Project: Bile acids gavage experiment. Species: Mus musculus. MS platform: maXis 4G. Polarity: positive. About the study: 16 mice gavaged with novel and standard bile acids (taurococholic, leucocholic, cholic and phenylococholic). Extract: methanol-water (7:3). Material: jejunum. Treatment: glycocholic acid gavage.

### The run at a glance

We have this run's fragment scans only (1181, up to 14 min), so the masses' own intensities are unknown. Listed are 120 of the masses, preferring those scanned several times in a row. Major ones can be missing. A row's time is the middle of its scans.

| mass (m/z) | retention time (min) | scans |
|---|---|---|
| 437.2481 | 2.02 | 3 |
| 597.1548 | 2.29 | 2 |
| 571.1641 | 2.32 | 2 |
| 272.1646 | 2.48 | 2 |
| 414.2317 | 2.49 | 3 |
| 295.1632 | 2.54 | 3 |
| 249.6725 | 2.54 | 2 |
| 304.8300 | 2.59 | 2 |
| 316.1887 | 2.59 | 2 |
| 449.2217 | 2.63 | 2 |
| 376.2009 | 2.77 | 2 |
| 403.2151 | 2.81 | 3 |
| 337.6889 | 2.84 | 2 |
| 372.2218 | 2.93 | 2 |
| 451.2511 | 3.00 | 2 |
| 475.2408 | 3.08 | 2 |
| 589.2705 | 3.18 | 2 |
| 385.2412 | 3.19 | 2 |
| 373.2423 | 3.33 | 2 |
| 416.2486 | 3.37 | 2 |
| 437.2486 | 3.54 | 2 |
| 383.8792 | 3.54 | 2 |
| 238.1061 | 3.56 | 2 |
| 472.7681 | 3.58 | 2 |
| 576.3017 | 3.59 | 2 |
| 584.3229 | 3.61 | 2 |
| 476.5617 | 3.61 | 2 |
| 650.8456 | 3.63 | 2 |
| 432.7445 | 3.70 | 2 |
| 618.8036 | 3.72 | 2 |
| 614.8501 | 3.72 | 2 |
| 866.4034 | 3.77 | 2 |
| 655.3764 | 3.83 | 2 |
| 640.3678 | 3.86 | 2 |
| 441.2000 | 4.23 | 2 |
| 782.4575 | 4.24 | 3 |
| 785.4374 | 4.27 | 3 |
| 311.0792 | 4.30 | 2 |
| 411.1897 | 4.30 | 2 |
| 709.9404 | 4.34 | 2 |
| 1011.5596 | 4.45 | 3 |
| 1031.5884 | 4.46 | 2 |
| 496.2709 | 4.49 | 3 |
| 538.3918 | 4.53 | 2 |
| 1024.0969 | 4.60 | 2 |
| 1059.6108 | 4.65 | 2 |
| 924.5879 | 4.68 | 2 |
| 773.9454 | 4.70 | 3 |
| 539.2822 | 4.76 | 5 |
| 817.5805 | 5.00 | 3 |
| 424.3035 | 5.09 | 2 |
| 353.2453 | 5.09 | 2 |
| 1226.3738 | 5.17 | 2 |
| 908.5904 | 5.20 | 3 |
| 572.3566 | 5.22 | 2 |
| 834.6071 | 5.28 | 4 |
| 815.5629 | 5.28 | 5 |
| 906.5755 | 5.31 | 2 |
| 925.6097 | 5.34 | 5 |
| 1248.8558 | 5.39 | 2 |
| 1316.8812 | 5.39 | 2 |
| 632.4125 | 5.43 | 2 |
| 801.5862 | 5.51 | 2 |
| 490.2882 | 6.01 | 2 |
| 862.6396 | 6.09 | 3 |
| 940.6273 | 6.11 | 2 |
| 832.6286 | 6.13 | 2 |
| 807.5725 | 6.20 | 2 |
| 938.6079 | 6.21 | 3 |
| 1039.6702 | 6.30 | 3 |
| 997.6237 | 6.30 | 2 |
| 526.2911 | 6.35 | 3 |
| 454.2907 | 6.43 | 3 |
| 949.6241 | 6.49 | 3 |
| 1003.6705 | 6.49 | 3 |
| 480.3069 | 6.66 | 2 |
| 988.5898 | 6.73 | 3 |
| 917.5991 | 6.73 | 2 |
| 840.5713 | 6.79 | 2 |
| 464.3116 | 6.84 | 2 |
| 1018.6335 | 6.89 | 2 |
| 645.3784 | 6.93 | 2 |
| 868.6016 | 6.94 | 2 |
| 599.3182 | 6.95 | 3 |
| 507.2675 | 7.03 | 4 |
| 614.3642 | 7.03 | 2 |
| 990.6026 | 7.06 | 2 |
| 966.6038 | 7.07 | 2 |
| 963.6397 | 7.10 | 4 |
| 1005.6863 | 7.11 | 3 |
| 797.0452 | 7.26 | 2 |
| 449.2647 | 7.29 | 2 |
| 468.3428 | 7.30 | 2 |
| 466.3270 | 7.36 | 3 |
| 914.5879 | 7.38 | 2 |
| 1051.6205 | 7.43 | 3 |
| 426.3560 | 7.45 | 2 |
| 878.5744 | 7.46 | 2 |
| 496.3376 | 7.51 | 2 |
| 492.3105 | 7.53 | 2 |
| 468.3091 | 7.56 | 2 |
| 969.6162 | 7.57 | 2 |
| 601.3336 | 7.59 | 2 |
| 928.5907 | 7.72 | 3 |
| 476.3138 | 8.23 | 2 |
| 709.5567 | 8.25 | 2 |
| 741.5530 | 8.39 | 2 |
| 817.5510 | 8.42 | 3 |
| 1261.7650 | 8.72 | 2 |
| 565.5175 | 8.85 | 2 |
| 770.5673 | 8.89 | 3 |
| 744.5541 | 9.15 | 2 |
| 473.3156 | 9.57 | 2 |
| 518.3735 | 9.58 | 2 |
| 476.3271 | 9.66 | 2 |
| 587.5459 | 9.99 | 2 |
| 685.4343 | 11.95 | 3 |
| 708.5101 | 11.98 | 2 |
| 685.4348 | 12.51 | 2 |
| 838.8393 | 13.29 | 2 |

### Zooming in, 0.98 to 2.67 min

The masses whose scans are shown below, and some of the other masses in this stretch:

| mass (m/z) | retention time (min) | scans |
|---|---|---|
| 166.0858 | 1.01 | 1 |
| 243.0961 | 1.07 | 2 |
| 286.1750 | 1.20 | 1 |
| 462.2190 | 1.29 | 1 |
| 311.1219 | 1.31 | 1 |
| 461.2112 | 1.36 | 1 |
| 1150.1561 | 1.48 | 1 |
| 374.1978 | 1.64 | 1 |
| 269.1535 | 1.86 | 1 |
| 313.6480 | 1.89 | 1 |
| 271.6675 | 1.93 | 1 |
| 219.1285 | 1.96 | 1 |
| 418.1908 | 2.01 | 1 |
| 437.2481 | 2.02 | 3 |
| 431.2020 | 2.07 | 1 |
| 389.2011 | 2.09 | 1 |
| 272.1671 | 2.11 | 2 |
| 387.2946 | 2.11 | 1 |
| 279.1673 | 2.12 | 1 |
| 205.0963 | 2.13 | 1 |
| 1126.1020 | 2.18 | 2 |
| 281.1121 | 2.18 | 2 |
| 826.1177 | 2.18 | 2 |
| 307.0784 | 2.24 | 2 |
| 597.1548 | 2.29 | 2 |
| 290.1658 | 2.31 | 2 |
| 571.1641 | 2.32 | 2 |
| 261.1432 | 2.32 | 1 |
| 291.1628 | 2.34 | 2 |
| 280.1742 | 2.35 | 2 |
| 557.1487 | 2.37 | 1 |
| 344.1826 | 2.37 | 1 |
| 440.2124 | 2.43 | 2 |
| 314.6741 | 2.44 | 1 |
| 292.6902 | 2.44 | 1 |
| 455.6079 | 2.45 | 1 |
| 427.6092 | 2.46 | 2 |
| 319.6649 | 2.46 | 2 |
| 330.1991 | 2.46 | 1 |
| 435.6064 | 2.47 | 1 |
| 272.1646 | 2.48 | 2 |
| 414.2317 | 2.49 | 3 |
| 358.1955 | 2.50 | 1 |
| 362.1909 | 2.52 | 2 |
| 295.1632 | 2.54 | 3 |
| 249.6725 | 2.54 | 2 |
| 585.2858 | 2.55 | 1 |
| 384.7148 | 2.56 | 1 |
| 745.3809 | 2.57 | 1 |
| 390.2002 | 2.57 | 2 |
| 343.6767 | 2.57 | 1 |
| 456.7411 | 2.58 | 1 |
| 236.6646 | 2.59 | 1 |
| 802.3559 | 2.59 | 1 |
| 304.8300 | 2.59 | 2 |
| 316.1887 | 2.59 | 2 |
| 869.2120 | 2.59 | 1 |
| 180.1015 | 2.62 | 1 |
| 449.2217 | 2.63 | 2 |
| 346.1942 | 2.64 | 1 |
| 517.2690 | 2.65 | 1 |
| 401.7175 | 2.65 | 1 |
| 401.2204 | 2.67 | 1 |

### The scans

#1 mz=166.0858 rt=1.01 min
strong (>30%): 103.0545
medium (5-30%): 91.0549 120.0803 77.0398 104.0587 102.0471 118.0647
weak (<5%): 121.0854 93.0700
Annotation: Formula C9H11NO2, ion [M+H]+. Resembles Phenylalanine (NC(Cc1ccccc1)C(=O)O) but not peak for peak; possibly an isomer.
Peak assignments:
  91.0549 C7H7+ (loss of C2H5NO2)
  93.0700 C7H9+ (loss of C2H3NO2)
  103.0545 C8H7+ (loss of CH5NO2)
  118.0647 C8H8N+ (loss of CH4O2)
  120.0803 C8H10N+ (loss of CH2O2)

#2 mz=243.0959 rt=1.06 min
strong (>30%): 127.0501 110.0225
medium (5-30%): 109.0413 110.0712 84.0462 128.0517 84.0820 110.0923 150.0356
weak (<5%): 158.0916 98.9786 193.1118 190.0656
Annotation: Likely formula C10H14N2O5 ([M+H]+, ion C10H15N2O5+). This scan alone may not settle the call.
Chance of each structure for C10H14N2O5 [M+H]+:
  Thymidine, Cc1cn(C2CC(O)C(CO)O2)c(=O)[nH]c1=O (18%)
  Cc1cn(C2OC(CO)C2CO)c(=O)[nH]c1=O (6%)
  Cc1cn(CC2OCC(CO)O2)c(=O)[nH]c1=O (4%)
  Cc1cn(C2OCC(CO)C2O)c(=O)[nH]c1=O (4%)
  Cc1cn(C2COC(CO)OC2)c(=O)[nH]c1=O (3%)
  not listed (65%)
Peak assignments:
  127.0501 C5H7N2O2+

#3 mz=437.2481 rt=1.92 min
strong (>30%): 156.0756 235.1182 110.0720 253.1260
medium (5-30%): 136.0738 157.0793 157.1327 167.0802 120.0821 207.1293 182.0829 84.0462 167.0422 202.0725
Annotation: Best ion formula, uncertain: C20H33N6O5+. This scan alone may not settle the call.
Peak assignments:
  110.0720 C5H8N3+
  157.1327 C8H17N2O+
  167.0802 C6H9N5O+•
  182.0829 C12H10N2+•
  202.0725 C9H8N5O+
  235.1182 C11H15N4O2+
  253.1260 C6H17N6O5+

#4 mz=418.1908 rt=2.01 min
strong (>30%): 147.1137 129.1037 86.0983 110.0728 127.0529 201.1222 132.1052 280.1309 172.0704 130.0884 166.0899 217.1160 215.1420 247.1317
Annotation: Unassigned.

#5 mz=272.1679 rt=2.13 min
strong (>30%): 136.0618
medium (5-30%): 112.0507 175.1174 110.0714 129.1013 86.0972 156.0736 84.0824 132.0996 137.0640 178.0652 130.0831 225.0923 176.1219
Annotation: Small ions: 86.0972 C5H12N+.

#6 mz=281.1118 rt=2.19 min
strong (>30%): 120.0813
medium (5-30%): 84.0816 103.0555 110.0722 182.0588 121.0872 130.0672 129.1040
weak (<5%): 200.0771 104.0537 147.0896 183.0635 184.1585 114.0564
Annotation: Likely formula C13H16N2O5 ([M+H]+, ion C13H17N2O5+). This scan alone may not settle the call.
Chance of each structure for C13H16N2O5 [M+H]+:
  H-phe-asp-oh, NC(Cc1ccccc1)C(=O)NC(CC(=O)O)C(=O)O (36%)
  Asp-Phe, NC(CC(=O)O)C(=O)NC(Cc1ccccc1)C(=O)O (7%)
  not listed (57%)
Peak assignments:
  84.0816 C5H10N+
  120.0813 C8H10N+

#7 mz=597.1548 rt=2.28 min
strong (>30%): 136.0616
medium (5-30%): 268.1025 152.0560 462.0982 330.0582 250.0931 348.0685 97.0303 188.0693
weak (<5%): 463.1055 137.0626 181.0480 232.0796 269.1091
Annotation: [M+H]+ of C20H25N10O10P; a weak lead is Nc1ncnc2c1ncn2C1OC(COP(=O)(O)OC2C(CO)OC(n3cnc4c(N)ncnc43)C2O)C(O)C1O or something close to it.
Chance of each structure for C20H25N10O10P [M+H]+:
  Nc1ncnc2c1ncn2C1OC(COP(=O)(O)OC2C(CO)OC(n3cnc4c(N)ncnc43)C2O)C(O)C1O (32%)
  Nc1ncnc2c1ncn2C1OC(COP(=O)(O)OC2C(O)C(CO)OC2n2cnc3c(N)ncnc32)C(O)C1O (10%)
  Nc1ncnc2c1ncn2C1OC(COP(=O)(O)OCC2OC(n3cnc4c(N)ncnc43)C(O)C2O)C(O)C1O (4%)
  COC1OC(n2cnc3c(N)ncnc32)C(O)C1OP(=O)(O)OCC1OC(n2cnc3c(N)ncnc32)C(O)C1O (4%)
  not listed (50%)
Peak assignments:
  136.0616 C5H6N5+

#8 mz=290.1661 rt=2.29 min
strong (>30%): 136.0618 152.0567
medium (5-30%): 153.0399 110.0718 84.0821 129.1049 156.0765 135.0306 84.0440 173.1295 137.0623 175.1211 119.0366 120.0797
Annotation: Small ions: 156.0765 C6H10N3O2+, 84.0440 C4H6NO+.

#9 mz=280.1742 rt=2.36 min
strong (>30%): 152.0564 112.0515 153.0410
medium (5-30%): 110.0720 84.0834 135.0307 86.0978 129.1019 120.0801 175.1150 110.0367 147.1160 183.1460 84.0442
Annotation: Small ions: 120.0801 C8H10N+, 84.0442 C4H6NO+.

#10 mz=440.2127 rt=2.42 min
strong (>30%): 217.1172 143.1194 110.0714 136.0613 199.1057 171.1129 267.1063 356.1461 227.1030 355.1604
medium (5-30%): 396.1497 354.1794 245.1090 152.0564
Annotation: Not annotated.

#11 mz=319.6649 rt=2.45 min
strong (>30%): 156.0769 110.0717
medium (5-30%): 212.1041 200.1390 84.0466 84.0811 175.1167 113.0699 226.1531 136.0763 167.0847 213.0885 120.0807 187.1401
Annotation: Small ions: 84.0811 C5H10N+.

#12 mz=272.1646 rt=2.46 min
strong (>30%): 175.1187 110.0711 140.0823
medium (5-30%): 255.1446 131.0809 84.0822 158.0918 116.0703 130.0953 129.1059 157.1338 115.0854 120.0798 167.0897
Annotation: Small ions: 116.0703 C5H10NO2+.

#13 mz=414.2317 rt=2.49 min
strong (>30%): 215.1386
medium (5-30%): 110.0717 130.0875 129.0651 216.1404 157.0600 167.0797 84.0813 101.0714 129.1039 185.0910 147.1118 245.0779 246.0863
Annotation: Likely formula C18H31N5O6 ([M+H]+, ion C18H32N5O6+). This scan alone may not settle the call.
Peak assignments:
  84.0813 C5H10N+
  101.0714 C4H9N2O+
  110.0717 C5H8N3+
  129.0651 C5H9N2O2+
  157.0600 C6H9N2O3+
  215.1386 C10H19N2O3+
  245.0779 C9H13N2O6+

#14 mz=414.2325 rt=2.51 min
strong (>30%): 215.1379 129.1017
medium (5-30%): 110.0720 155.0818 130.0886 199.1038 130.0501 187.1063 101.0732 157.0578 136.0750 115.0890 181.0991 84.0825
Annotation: Likely formula C18H31N5O6 ([M+H]+, ion C18H32N5O6+). This scan alone may not settle the call.
Chance of each structure for C18H31N5O6 [M+H]+:
  CC(NC(=O)C(N)CCC(N)=O)C(=O)N1CCCC1C(=O)NC(C(=O)O)C(C)C (in silico) (6%)
  CC(N)C(=O)NC(CCC(N)=O)C(=O)N1CCCC1C(=O)NC(C(=O)O)C(C)C (in silico) (4%)
  not listed (90%)
Peak assignments:
  110.0720 C5H8N3+
  129.1017 C6H13N2O+
  130.0501 C5H8NO3+
  136.0750 C8H10NO+
  155.0818 C7H11N2O2+
  199.1038 C4H15N4O5+

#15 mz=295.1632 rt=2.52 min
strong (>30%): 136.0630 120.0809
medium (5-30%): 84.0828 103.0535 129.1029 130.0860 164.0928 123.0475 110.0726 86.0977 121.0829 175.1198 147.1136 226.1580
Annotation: Likely formula C15H22N2O4 ([M+H]+, ion C15H23N2O4+). This scan alone may not settle the call.
Peak assignments:
  103.0535 C8H7+
  120.0809 C8H10N+
  129.1029 C6H13N2O+
  130.0860 C6H12NO2+
  136.0630 C7H8N2O+•
  147.1136 C6H15N2O2+

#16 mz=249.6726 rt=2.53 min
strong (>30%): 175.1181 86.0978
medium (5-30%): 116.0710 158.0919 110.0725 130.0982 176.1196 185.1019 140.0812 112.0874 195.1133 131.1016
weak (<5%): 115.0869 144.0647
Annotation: Unassigned.

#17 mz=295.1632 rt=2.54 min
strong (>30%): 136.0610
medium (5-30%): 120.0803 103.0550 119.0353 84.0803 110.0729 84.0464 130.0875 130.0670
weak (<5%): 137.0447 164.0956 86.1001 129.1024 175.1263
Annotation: Likely formula C15H22N2O4 ([M+H]+, ion C15H23N2O4+). This scan alone may not settle the call.
Peak assignments:
  84.0803 C5H10N+
  103.0550 C8H7+
  120.0803 C8H10N+
  136.0610 C4H10NO4+

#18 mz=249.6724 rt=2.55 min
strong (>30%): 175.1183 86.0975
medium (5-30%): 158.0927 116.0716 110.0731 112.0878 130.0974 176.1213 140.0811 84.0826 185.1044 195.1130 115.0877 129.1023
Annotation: No confident match or formula.

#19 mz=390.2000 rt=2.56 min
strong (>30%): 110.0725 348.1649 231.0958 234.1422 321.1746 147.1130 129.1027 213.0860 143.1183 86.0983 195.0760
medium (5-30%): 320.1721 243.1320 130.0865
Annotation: Small ions: 143.1183 C7H15N2O+, 129.1027 C6H13N2O+.

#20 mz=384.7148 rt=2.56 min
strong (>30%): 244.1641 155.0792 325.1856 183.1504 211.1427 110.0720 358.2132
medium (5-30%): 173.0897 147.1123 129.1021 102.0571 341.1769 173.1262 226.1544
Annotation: Small ions: 147.1123 C6H15N2O2+.

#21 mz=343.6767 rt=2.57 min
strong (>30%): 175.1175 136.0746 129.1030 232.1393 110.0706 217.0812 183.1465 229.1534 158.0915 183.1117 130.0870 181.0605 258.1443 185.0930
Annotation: Small ions: 130.0870 C6H12NO2+, 129.1030 C6H13N2O+, 110.0706 C5H8N3+. Commonly read as 110.0706 (histidine immonium), though other structures fit.

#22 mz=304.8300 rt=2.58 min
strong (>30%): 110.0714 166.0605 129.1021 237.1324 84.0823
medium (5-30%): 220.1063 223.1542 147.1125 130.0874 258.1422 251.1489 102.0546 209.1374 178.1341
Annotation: Small ions: 102.0546 C4H8NO2+.

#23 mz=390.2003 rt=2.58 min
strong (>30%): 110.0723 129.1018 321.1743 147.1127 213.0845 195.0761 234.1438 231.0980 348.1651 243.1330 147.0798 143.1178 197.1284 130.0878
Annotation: Best ion formula, uncertain: C20H28N3O5+. This ion alone may not settle the call.
Peak assignments:
  129.1018 C6H13N2O+
  143.1178 C7H15N2O+
  147.0798 C10H11O+
  147.1127 C6H15N2O2+
  195.0761 C9H11N2O3+
  197.1284 C10H17N2O2+
  231.0980 C9H15N2O5+
  234.1438 C9H20N3O4+
  243.1330 C11H19N2O4+

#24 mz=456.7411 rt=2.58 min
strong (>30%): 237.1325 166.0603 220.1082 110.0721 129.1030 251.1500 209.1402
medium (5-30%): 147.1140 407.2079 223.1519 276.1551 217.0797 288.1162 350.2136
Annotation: Small ions: 129.1030 C6H13N2O+.

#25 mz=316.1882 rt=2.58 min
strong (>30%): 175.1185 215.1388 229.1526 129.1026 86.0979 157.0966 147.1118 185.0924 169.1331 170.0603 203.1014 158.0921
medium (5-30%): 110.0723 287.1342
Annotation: Small ions: 158.0921 C6H12N3O2+, 129.1026 C6H13N2O+.

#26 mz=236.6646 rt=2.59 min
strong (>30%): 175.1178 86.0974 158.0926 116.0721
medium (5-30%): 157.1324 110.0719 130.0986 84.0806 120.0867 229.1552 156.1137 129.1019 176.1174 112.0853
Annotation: No confident match or formula.

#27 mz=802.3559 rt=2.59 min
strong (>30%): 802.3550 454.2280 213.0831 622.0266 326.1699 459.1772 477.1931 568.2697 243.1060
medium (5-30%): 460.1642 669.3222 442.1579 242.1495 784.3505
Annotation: Mass differences fit H2O to 784.3505.

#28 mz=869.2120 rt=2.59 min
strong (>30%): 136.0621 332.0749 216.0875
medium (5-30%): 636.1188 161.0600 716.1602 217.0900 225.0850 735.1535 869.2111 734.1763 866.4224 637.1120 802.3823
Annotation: Best ion formula, uncertain: C30H39N12O15P2+.
Chance of each structure for C30H38N12O15P2 [M+H]+:
  Cc1cn(C2CC(OP(=O)(O)OCC3OC(n4cnc5c(N)ncnc54)CC3OP(=O)(O)OCC3OC(n4cnc5c(N)ncnc54)CC3O)C(CO)O2)c(=O)[nH]c1=O (15%)
  Cc1cn(C2CC(OP(=O)(O)OCC3OC(n4cnc5cnc(N)nc54)CC3OP(=O)(O)OCC3OC(n4cnc5c(N)ncnc54)CC3O)C(CO)O2)c(=O)[nH]c1=O (13%)
  Cc1cn(C2CC(O)C(COP(=O)(O)OC3CC(n4cnc5c(N)ncnc54)OC3COP(=O)(O)OC3CC(n4cnc5c(N)ncnc54)OC3CO)O2)c(=O)[nH]c1=O (12%)
  Cc1cn(C2CC(O)C(COP(=O)(O)OC3CC(n4cnc5c(=O)[nH]c(N)nc54)OC3COP(=O)(O)OC3CC(n4cnc5c(N)ncnc54)OC3C)O2)c(=O)[nH]c1=O (5%)
  not listed (55%)
Peak assignments:
  136.0621 C5H6N5+
  869.2111 C30H39N12O15P2+ precursor

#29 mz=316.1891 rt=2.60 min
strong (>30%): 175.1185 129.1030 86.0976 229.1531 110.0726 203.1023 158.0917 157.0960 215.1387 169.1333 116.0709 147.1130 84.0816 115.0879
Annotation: Small ions: 129.1030 C6H13N2O+, 116.0709 C5H10NO2+, 84.0816 C5H10N+. Commonly read as 84.0816 (lysine or pipecolate immonium), though other structures fit.

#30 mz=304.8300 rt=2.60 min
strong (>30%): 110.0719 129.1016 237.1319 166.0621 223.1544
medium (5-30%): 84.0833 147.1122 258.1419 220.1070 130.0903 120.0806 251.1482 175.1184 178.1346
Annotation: Unknown.

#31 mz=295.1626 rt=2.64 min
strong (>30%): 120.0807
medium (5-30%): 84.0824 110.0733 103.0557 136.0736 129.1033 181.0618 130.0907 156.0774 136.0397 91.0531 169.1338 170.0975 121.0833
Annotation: Best ion formula, uncertain: C15H23N2O4+. Likely class: Carboxylic acids and derivatives.
Peak assignments:
  120.0807 C8H10N+
  136.0397 C7H6NO2+
  169.1338 C9H17N2O+
  170.0975 C12H12N+
  181.0618 C8H9N2O3+

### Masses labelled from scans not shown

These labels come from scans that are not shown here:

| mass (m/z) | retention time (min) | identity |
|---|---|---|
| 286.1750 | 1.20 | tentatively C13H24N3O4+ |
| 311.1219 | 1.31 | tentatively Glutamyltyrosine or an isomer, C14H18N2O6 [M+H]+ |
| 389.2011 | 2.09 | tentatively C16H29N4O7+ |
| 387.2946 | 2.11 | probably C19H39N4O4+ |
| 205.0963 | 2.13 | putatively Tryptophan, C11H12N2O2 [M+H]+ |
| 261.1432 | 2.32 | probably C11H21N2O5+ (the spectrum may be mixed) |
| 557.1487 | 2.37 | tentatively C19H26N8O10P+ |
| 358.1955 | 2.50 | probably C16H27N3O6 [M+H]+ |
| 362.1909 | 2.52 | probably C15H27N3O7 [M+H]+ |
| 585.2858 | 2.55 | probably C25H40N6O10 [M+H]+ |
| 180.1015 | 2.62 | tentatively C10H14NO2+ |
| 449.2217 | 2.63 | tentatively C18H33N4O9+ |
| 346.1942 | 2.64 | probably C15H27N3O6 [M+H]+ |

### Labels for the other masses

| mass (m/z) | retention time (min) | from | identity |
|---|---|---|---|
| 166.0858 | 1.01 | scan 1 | tentatively Phenylalanine or an isomer, C9H11NO2 [M+H]+ |
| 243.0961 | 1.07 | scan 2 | probably C10H14N2O5 [M+H]+ |
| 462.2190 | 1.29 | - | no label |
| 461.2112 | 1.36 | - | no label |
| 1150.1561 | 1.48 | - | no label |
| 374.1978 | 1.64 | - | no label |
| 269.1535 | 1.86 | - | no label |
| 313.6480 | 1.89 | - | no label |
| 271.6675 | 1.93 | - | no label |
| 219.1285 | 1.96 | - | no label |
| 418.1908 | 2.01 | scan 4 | no label |
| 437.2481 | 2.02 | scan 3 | tentatively C20H33N6O5+ |
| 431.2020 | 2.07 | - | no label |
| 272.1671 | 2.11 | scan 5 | no label |
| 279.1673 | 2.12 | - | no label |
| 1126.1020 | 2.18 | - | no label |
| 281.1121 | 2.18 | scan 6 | probably C13H16N2O5 [M+H]+ |
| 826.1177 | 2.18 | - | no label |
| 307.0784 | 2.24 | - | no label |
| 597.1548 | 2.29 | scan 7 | tentatively Nc1ncnc2c1ncn2C1OC(COP(=O)(O)OC2C(CO)OC(n3cnc4c(N)ncnc43)C2O)C(O)C1O or an isomer, C20H25N10O10P [M+H]+ |
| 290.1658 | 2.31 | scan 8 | no label |
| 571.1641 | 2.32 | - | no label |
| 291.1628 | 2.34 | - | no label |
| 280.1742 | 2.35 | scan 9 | no label |
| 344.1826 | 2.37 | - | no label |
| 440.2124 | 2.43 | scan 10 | no label |
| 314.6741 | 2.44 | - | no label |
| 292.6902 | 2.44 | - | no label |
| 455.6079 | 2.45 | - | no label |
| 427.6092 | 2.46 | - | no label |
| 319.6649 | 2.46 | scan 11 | no label |
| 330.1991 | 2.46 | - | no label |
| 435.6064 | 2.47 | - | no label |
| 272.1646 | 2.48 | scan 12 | no label |
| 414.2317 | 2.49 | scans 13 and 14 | probably C18H31N5O6 [M+H]+ |
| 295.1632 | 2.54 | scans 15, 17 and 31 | probably C15H22N2O4 [M+H]+ |
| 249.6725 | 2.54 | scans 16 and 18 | no label |
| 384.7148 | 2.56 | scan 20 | no label |
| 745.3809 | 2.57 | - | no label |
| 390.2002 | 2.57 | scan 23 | tentatively C20H28N3O5+ |
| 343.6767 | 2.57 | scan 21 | no label |
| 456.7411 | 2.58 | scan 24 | no label |
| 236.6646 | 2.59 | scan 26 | no label |
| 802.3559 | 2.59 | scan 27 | no label |
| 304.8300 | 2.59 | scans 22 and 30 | no label |
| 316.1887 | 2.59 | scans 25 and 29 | no label |
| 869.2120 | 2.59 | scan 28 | tentatively C30H39N12O15P2+ |
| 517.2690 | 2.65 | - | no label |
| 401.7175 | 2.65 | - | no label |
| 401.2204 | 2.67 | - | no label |